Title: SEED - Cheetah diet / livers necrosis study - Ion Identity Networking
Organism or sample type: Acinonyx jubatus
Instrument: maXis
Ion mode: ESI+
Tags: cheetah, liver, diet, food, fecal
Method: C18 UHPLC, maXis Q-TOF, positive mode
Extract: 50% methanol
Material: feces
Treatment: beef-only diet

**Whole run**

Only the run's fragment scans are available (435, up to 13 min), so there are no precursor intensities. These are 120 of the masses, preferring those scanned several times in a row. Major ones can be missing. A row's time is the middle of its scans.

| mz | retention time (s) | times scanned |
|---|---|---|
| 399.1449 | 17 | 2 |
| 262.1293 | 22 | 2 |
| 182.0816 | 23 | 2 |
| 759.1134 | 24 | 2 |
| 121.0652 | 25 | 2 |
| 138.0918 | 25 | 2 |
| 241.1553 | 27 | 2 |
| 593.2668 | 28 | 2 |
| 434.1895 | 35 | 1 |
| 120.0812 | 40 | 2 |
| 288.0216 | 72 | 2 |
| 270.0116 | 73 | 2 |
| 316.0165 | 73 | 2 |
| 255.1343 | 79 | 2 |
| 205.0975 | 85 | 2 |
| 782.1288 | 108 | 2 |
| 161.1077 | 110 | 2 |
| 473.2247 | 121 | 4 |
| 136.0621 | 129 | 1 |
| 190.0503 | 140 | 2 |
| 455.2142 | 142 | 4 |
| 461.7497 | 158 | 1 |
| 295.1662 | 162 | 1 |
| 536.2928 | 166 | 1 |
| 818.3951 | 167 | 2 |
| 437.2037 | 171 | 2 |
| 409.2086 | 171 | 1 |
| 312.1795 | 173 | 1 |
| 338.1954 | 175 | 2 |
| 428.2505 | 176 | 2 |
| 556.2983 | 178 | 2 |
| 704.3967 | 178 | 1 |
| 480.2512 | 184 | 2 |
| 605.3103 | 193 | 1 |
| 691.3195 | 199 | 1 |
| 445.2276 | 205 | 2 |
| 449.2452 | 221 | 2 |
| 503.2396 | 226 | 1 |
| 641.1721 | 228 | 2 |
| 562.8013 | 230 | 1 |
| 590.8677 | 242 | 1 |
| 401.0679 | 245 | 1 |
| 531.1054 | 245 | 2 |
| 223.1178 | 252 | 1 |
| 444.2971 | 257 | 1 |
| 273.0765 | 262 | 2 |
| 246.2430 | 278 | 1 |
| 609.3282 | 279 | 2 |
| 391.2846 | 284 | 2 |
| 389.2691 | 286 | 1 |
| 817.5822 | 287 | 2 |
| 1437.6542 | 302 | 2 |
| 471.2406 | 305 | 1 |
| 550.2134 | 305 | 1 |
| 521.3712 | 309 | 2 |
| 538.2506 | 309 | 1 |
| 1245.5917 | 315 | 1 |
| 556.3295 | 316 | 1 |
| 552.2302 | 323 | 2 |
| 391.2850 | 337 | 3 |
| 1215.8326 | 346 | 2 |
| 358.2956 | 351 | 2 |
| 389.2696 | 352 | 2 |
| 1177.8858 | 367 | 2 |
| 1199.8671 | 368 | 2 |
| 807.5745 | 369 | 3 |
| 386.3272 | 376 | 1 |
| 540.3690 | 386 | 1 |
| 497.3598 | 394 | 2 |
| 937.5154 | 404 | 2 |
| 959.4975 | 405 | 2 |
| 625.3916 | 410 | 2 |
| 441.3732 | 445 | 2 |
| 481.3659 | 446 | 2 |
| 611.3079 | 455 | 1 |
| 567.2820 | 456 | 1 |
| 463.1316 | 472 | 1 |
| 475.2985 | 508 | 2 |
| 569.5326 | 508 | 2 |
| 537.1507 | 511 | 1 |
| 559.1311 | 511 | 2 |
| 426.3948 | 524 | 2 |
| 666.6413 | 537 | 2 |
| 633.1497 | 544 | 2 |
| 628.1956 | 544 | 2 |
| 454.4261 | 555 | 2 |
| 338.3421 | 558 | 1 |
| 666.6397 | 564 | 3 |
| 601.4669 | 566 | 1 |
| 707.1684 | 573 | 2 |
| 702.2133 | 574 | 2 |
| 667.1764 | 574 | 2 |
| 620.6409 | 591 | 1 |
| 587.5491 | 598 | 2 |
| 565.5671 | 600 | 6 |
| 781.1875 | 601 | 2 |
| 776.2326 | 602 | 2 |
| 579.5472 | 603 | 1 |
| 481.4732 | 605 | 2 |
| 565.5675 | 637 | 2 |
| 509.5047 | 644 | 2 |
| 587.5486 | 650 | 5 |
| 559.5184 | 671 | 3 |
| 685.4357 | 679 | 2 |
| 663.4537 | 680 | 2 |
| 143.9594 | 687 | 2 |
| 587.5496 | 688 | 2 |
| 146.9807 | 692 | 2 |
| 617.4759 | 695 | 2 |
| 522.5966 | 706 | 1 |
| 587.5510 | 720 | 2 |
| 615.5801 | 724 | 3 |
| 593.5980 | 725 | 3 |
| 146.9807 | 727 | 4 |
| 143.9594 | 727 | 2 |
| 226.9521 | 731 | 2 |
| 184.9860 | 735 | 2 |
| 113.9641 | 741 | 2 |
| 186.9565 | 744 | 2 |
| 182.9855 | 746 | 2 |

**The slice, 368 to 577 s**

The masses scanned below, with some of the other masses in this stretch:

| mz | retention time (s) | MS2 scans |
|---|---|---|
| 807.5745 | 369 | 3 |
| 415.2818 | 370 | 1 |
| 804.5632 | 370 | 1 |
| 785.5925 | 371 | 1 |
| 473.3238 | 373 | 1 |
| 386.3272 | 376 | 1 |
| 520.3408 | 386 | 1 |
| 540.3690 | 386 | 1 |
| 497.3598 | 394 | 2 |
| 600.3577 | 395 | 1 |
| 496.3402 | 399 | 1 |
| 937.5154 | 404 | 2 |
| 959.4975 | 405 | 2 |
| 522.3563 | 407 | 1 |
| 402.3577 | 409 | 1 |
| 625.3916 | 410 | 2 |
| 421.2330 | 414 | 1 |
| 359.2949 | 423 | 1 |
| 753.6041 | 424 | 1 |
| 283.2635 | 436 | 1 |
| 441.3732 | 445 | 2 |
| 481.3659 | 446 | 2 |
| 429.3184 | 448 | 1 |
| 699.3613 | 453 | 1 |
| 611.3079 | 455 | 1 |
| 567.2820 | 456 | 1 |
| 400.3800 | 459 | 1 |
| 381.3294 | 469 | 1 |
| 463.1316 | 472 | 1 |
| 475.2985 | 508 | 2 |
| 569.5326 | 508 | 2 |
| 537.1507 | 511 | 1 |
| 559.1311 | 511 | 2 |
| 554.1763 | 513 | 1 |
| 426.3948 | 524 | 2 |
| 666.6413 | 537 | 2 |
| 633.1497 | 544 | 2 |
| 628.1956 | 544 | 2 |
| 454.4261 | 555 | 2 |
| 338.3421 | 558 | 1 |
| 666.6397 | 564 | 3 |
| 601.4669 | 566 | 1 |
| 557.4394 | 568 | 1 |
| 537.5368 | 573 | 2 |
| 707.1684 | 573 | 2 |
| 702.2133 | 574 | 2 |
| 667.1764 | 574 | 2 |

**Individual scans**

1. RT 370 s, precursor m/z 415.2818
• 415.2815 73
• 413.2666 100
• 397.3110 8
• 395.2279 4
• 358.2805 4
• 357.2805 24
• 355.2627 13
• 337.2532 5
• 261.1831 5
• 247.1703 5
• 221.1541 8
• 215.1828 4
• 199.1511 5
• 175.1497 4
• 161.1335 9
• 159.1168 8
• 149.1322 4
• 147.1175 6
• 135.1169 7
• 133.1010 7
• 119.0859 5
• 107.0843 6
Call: Ion formula C24H40NaO4+; adduct and structure open. Possibly formed in the source.

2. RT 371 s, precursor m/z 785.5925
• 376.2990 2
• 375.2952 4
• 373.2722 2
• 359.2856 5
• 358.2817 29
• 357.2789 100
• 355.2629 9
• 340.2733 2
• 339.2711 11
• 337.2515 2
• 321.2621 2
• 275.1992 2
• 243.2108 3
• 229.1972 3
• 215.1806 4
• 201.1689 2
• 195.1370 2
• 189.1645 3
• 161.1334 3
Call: Ion formula C48H81O8+; adduct and structure open. A better scan would help confirm this. (p = 0.97).
Annotated peaks:
  357.2789: C24H37O2+
  355.2629: C24H35O2+

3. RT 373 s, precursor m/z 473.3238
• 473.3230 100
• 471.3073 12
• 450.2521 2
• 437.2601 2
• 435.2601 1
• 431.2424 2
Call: Ion formula probably C27H46NaO5+.

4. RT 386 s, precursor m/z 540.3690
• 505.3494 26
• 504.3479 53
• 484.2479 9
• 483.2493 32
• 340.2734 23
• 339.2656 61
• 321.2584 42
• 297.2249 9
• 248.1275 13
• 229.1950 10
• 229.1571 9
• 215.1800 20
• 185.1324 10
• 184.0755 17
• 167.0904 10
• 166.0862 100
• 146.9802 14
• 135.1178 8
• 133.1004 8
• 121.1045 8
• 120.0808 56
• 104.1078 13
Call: Likely Phe-DCA, CC(CCC(=O)NC(Cc1ccccc1)C(=O)O)C1CCC2C3CCC4CC(O)CCC4(C)C3CC(O)C12C (C33H49NO5, [M+H]+). (p = 0.70). Likely class: Steroids and steroid derivatives.
Chance of each structure for C33H49NO5 [M+H]+:
  Phe-DCA, CC(CCC(=O)NC(Cc1ccccc1)C(=O)O)C1CCC2C3CCC4CC(O)CCC4(C)C3CC(O)C12C, p=0.70
  Phenylalanine conjugated chenodeoxycholic acid, CC(CCC(=O)NC(Cc1ccccc1)C(=O)O)C1CCC2C3C(O)CC4CC(O)CCC4(C)C3CCC12C, p=0.04
  something else, p=0.26
Annotated peaks:
  504.3479: C33H46NO3+ loss of 2 H2O
  321.2584: C24H33+
  229.1950: C17H25+
  215.1800: C16H23+
  185.1324: C14H17+
  184.0755: C12H10NO+
  166.0862: C9H12NO2+ from *NC(Cc1ccccc1)C(=O)O
  135.1178: C10H15+
  120.0808: C8H10N+ phenylalanine immonium
  104.1078: C5H14NO+

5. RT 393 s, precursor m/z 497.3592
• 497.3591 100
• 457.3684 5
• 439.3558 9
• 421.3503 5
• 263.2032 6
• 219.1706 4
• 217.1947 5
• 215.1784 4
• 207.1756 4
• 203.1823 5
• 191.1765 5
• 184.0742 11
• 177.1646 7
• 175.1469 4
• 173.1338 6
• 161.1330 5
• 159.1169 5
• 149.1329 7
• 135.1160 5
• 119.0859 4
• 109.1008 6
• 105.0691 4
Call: By mass alone: 173.1338 C13H17+, 161.1330 C12H17+, 159.1169 C12H15+, 149.1329 C11H17+, 119.0859 C9H11+, 109.1008 C8H13+. Candidate ion formulas, none certain: C30H50NaO4+ 0.11. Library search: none.

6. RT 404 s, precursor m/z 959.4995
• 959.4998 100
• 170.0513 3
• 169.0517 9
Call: Ion formula probably C49H76NaO17+. A better scan would help confirm this.

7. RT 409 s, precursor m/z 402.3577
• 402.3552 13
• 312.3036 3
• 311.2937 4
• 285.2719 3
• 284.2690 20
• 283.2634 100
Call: [M]+ of C23H48NO4; probably 2-hexadecanoyloxyethyl-bis(2-hydroxyethyl)-methylazanium, CCCCCCCCCCCCCCCC(=O)OCC[N+](C)(CCO)CCO or a near isomer. (p = 0.70).
Annotated peaks:
  402.3552: C23H48NO4+ precursor
  283.2634: C18H35O2+

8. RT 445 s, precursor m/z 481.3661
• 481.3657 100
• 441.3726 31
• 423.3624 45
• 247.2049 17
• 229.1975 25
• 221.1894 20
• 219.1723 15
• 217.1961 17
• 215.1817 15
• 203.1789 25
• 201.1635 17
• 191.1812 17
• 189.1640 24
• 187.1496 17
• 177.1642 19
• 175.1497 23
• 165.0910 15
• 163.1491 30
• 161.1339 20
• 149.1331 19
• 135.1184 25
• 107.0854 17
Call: C30H50NaO3+; most likely C30H50O3 as [M+Na]+. No structure assigned. (p = 0.86).
Annotated peaks:
  481.3657: C30H50NaO3+ precursor
  247.2049: C15H28NaO+
  219.1723: C13H24NaO+
  217.1961: C16H25+
  201.1635: C15H21+
  189.1640: C14H21+
  187.1496: C14H19+
  177.1642: C13H21+
  165.0910: C10H13O2+
  163.1491: C12H19+
  161.1339: C12H17+
  149.1331: C11H17+
  107.0854: C8H11+

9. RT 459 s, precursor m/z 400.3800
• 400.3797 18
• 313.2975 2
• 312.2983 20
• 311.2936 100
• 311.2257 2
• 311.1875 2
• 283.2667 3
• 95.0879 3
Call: Ion formula C24H50NO3+; adduct and structure open. A better scan would help confirm this.

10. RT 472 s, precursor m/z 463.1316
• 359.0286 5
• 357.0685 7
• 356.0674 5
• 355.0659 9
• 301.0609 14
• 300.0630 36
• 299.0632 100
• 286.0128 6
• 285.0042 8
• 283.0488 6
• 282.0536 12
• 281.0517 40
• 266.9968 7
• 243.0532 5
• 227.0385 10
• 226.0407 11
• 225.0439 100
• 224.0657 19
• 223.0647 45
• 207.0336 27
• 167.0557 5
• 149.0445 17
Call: No confident formula. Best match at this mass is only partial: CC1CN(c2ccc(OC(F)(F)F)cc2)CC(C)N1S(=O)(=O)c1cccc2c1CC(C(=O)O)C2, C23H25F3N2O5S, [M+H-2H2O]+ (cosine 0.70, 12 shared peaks).

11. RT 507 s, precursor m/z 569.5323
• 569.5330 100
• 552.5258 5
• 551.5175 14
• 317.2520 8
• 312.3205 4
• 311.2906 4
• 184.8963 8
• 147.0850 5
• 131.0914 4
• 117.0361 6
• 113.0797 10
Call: Reads as inorganic or metal-containing ion. A better scan would help confirm this. (p = 0.78)

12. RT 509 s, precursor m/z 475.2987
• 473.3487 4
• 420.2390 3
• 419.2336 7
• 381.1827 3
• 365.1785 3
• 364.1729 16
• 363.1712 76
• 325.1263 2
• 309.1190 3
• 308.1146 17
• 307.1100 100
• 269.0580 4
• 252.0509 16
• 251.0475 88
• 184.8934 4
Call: Ion formula probably C28H44O4P+. This spectrum alone may not be enough to confirm it. (p = 0.68).
Chance of each structure for C28H43O4P [M+H]+:
  bis(2,4-ditert-butylphenyl) hydrogen phosphate, CC(C)(C)c1ccc(OP(=O)(O)Oc2ccc(C(C)(C)C)cc2C(C)(C)C)c(C(C)(C)C)c1, p=0.22
  bis(3,5-ditert-butyl-4-hydroxyphenyl)phosphinic acid, CC(C)(C)c1cc(P(=O)(O)c2cc(C(C)(C)C)c(O)c(C(C)(C)C)c2)cc(C(C)(C)C)c1O, p=0.04
  CC(C)(C)c1cc(-c2cc(C(C)(C)C)cc(C(C)(C)C)c2OP(O)O)c(O)c(C(C)(C)C)c1, p=0.03
  bis(3,5-ditert-butylphenyl) hydrogen phosphate, CC(C)(C)c1cc(OP(=O)(O)Oc2cc(C(C)(C)C)cc(C(C)(C)C)c2)cc(C(C)(C)C)c1, p=0.03
  something else, p=0.68
Annotated peaks:
  307.1100: C16H20O4P+
  251.0475: C12H12O4P+

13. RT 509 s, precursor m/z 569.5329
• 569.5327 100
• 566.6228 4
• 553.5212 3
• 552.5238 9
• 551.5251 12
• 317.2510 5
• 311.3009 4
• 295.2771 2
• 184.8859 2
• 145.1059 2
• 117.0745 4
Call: Reads as inorganic or metal-containing ion. A better scan would help confirm this. (p = 0.78)

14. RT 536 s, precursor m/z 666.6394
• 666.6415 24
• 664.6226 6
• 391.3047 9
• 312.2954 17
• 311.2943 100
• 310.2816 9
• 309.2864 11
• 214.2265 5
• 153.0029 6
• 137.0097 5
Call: Candidate ion formulas, none certain: C42H84NO4+ 0.50. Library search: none.

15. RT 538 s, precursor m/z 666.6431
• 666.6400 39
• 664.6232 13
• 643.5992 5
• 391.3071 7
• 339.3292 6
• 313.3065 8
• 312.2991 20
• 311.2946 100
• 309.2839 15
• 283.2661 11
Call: Candidate ion formulas, none certain: C42H84NO4+ 0.32. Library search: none.

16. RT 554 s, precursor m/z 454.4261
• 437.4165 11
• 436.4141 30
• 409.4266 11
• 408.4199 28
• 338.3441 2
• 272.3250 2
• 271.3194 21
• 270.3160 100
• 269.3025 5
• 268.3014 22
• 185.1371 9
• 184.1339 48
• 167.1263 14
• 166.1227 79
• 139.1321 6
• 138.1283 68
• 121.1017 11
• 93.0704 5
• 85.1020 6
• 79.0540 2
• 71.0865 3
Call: [M+H]+ of C28H55NO3; a weak lead is 10-(octadecylamino)-10-oxodecanoic acid, CCCCCCCCCCCCCCCCCCNC(=O)CCCCCCCCC(=O)O or something close to it. (p = 0.69). Likely class: Fatty Acyls.
Annotated peaks:
  436.4141: C28H54NO2+ loss of H2O
  408.4199: C27H54NO+ loss of CH2O2
  270.3160: C18H40N+
  268.3014: C18H38N+
  184.1339: C10H18NO2+
  166.1227: C10H16NO+
  138.1283: C9H16N+
  121.1017: C9H13+
  93.0704: C7H9+
  85.1020: C6H13+

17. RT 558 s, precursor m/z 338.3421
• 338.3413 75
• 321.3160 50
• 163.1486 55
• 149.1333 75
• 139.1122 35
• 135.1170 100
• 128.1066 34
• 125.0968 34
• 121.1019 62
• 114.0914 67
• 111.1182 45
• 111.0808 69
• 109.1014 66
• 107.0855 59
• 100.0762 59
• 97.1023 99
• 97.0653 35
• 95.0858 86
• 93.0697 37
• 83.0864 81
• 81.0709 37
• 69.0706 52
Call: C22H44NO+; most likely C22H43NO as [M+H]+. No structure assigned. (p = 0.96).
Annotated peaks:
  338.3413: C22H44NO+ precursor
  321.3160: C22H41O+ loss of NH3
  163.1486: C12H19+
  149.1333: C11H17+
  139.1122: C9H15O+
  135.1170: C10H15+
  128.1066: C7H14NO+
  125.0968: C8H13O+
  121.1019: C9H13+
  114.0914: C6H12NO+
  111.0808: C7H11O+
  109.1014: C8H13+
  107.0855: C8H11+
  100.0762: C5H10NO+
  97.1023: C7H13+
  97.0653: C6H9O+
  95.0858: C7H11+
  93.0697: C7H9+
  83.0864: C6H11+
  81.0709: C6H9+
  69.0706: C5H9+

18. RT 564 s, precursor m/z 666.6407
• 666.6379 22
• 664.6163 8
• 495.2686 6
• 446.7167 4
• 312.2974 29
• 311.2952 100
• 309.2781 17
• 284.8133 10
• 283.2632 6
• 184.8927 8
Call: Reads as siloxane background ion. A better scan would help confirm this. (p = 0.93)

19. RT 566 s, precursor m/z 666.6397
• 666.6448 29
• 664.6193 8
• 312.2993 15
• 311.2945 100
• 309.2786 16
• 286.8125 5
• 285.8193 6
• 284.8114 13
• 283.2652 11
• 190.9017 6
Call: Reads as siloxane background ion. A better scan would help confirm this. (p = 0.91)

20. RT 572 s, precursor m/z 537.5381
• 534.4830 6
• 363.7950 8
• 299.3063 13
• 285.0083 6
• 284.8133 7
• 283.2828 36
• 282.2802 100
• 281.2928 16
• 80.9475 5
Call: [M+H]+ of C34H68N2O2; a weak lead is N-[2-(hexadecanoylamino)ethyl]hexadecanamide, CCCCCCCCCCCCCCCC(=O)NCCNC(=O)CCCCCCCCCCCCCCC or something close to it. (p = 0.64). Likely class: Fatty Acyls. A better scan would help confirm this.
Annotated peaks:
  299.3063: C18H39N2O+
  282.2802: C18H36NO+

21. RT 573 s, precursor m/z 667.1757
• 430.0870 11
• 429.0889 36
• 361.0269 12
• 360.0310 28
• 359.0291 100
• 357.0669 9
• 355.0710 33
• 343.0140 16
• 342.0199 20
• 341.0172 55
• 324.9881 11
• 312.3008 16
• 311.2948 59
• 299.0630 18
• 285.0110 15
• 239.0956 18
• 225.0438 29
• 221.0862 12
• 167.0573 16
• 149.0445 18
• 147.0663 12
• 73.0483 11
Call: Reads as siloxane background ion. (p = 0.95)

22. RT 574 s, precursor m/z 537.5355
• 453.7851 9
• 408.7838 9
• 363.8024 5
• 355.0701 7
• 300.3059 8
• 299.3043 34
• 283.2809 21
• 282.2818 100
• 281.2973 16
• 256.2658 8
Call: Ion formula C34H69N2O2+; adduct and structure open. A better scan would help confirm this.

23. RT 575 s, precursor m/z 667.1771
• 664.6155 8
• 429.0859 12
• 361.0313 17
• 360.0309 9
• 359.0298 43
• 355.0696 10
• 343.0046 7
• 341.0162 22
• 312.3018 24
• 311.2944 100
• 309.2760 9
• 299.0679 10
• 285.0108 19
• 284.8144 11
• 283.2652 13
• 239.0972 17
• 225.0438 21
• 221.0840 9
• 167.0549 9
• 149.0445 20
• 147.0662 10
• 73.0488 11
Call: Reads as siloxane background ion. (p = 0.95)

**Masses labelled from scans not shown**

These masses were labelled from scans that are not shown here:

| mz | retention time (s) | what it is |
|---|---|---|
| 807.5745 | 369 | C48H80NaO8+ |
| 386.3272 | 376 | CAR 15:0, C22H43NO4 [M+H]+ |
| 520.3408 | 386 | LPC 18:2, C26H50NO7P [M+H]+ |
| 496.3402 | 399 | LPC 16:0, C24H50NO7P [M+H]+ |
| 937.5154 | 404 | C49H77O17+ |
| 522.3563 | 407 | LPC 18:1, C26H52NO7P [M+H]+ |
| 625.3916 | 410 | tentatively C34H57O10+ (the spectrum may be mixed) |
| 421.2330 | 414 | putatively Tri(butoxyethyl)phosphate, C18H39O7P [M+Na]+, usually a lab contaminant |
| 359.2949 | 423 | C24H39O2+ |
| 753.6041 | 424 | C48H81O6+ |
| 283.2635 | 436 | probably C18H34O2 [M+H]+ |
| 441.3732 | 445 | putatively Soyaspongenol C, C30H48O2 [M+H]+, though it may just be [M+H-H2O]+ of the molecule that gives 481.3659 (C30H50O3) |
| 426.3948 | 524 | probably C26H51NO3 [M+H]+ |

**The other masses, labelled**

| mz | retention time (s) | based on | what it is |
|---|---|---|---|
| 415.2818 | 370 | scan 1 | probably C24H40NaO4+ |
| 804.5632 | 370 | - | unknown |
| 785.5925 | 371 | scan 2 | probably C48H81O8+ |
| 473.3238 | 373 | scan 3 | tentatively C27H46NaO5+ |
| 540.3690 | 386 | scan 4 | likely Phe-DCA, C33H49NO5 [M+H]+ |
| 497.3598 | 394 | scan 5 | unknown |
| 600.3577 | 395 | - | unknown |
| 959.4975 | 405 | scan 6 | tentatively C49H76NaO17+ |
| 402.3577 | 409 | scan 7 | likely 2-hexadecanoyloxyethyl-bis(2-hydroxyethyl)-methylazanium or an isomer, C23H48NO4 [M]+, usually a lab contaminant |
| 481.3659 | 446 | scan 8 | probably C30H50O3 [M+Na]+ |
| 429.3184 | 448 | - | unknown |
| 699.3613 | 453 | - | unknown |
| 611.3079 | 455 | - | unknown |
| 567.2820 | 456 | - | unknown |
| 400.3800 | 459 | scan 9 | probably C24H50NO3+ |
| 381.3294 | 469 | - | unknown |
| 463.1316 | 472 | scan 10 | unknown |
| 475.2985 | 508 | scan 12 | tentatively C28H44O4P+ |
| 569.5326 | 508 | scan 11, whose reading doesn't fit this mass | unknown |
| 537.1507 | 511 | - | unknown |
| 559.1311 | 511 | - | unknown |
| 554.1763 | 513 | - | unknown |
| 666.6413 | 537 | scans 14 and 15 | unknown |
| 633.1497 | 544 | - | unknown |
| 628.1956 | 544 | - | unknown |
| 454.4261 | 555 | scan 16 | tentatively 10-(octadecylamino)-10-oxodecanoic acid or an isomer, C28H55NO3 [M+H]+, usually a lab contaminant |
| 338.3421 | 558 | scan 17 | probably C22H43NO [M+H]+ |
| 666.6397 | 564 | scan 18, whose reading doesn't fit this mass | unknown |
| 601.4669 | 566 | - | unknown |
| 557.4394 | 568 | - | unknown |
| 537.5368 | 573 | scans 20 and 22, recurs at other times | tentatively N-[2-(hexadecanoylamino)ethyl]hexadecanamide or an isomer, C34H68N2O2 [M+H]+, usually a lab contaminant (perhaps background, or a peak's tail) |
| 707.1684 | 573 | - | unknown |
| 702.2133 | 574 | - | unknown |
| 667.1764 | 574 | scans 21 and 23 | probably a siloxane background ion |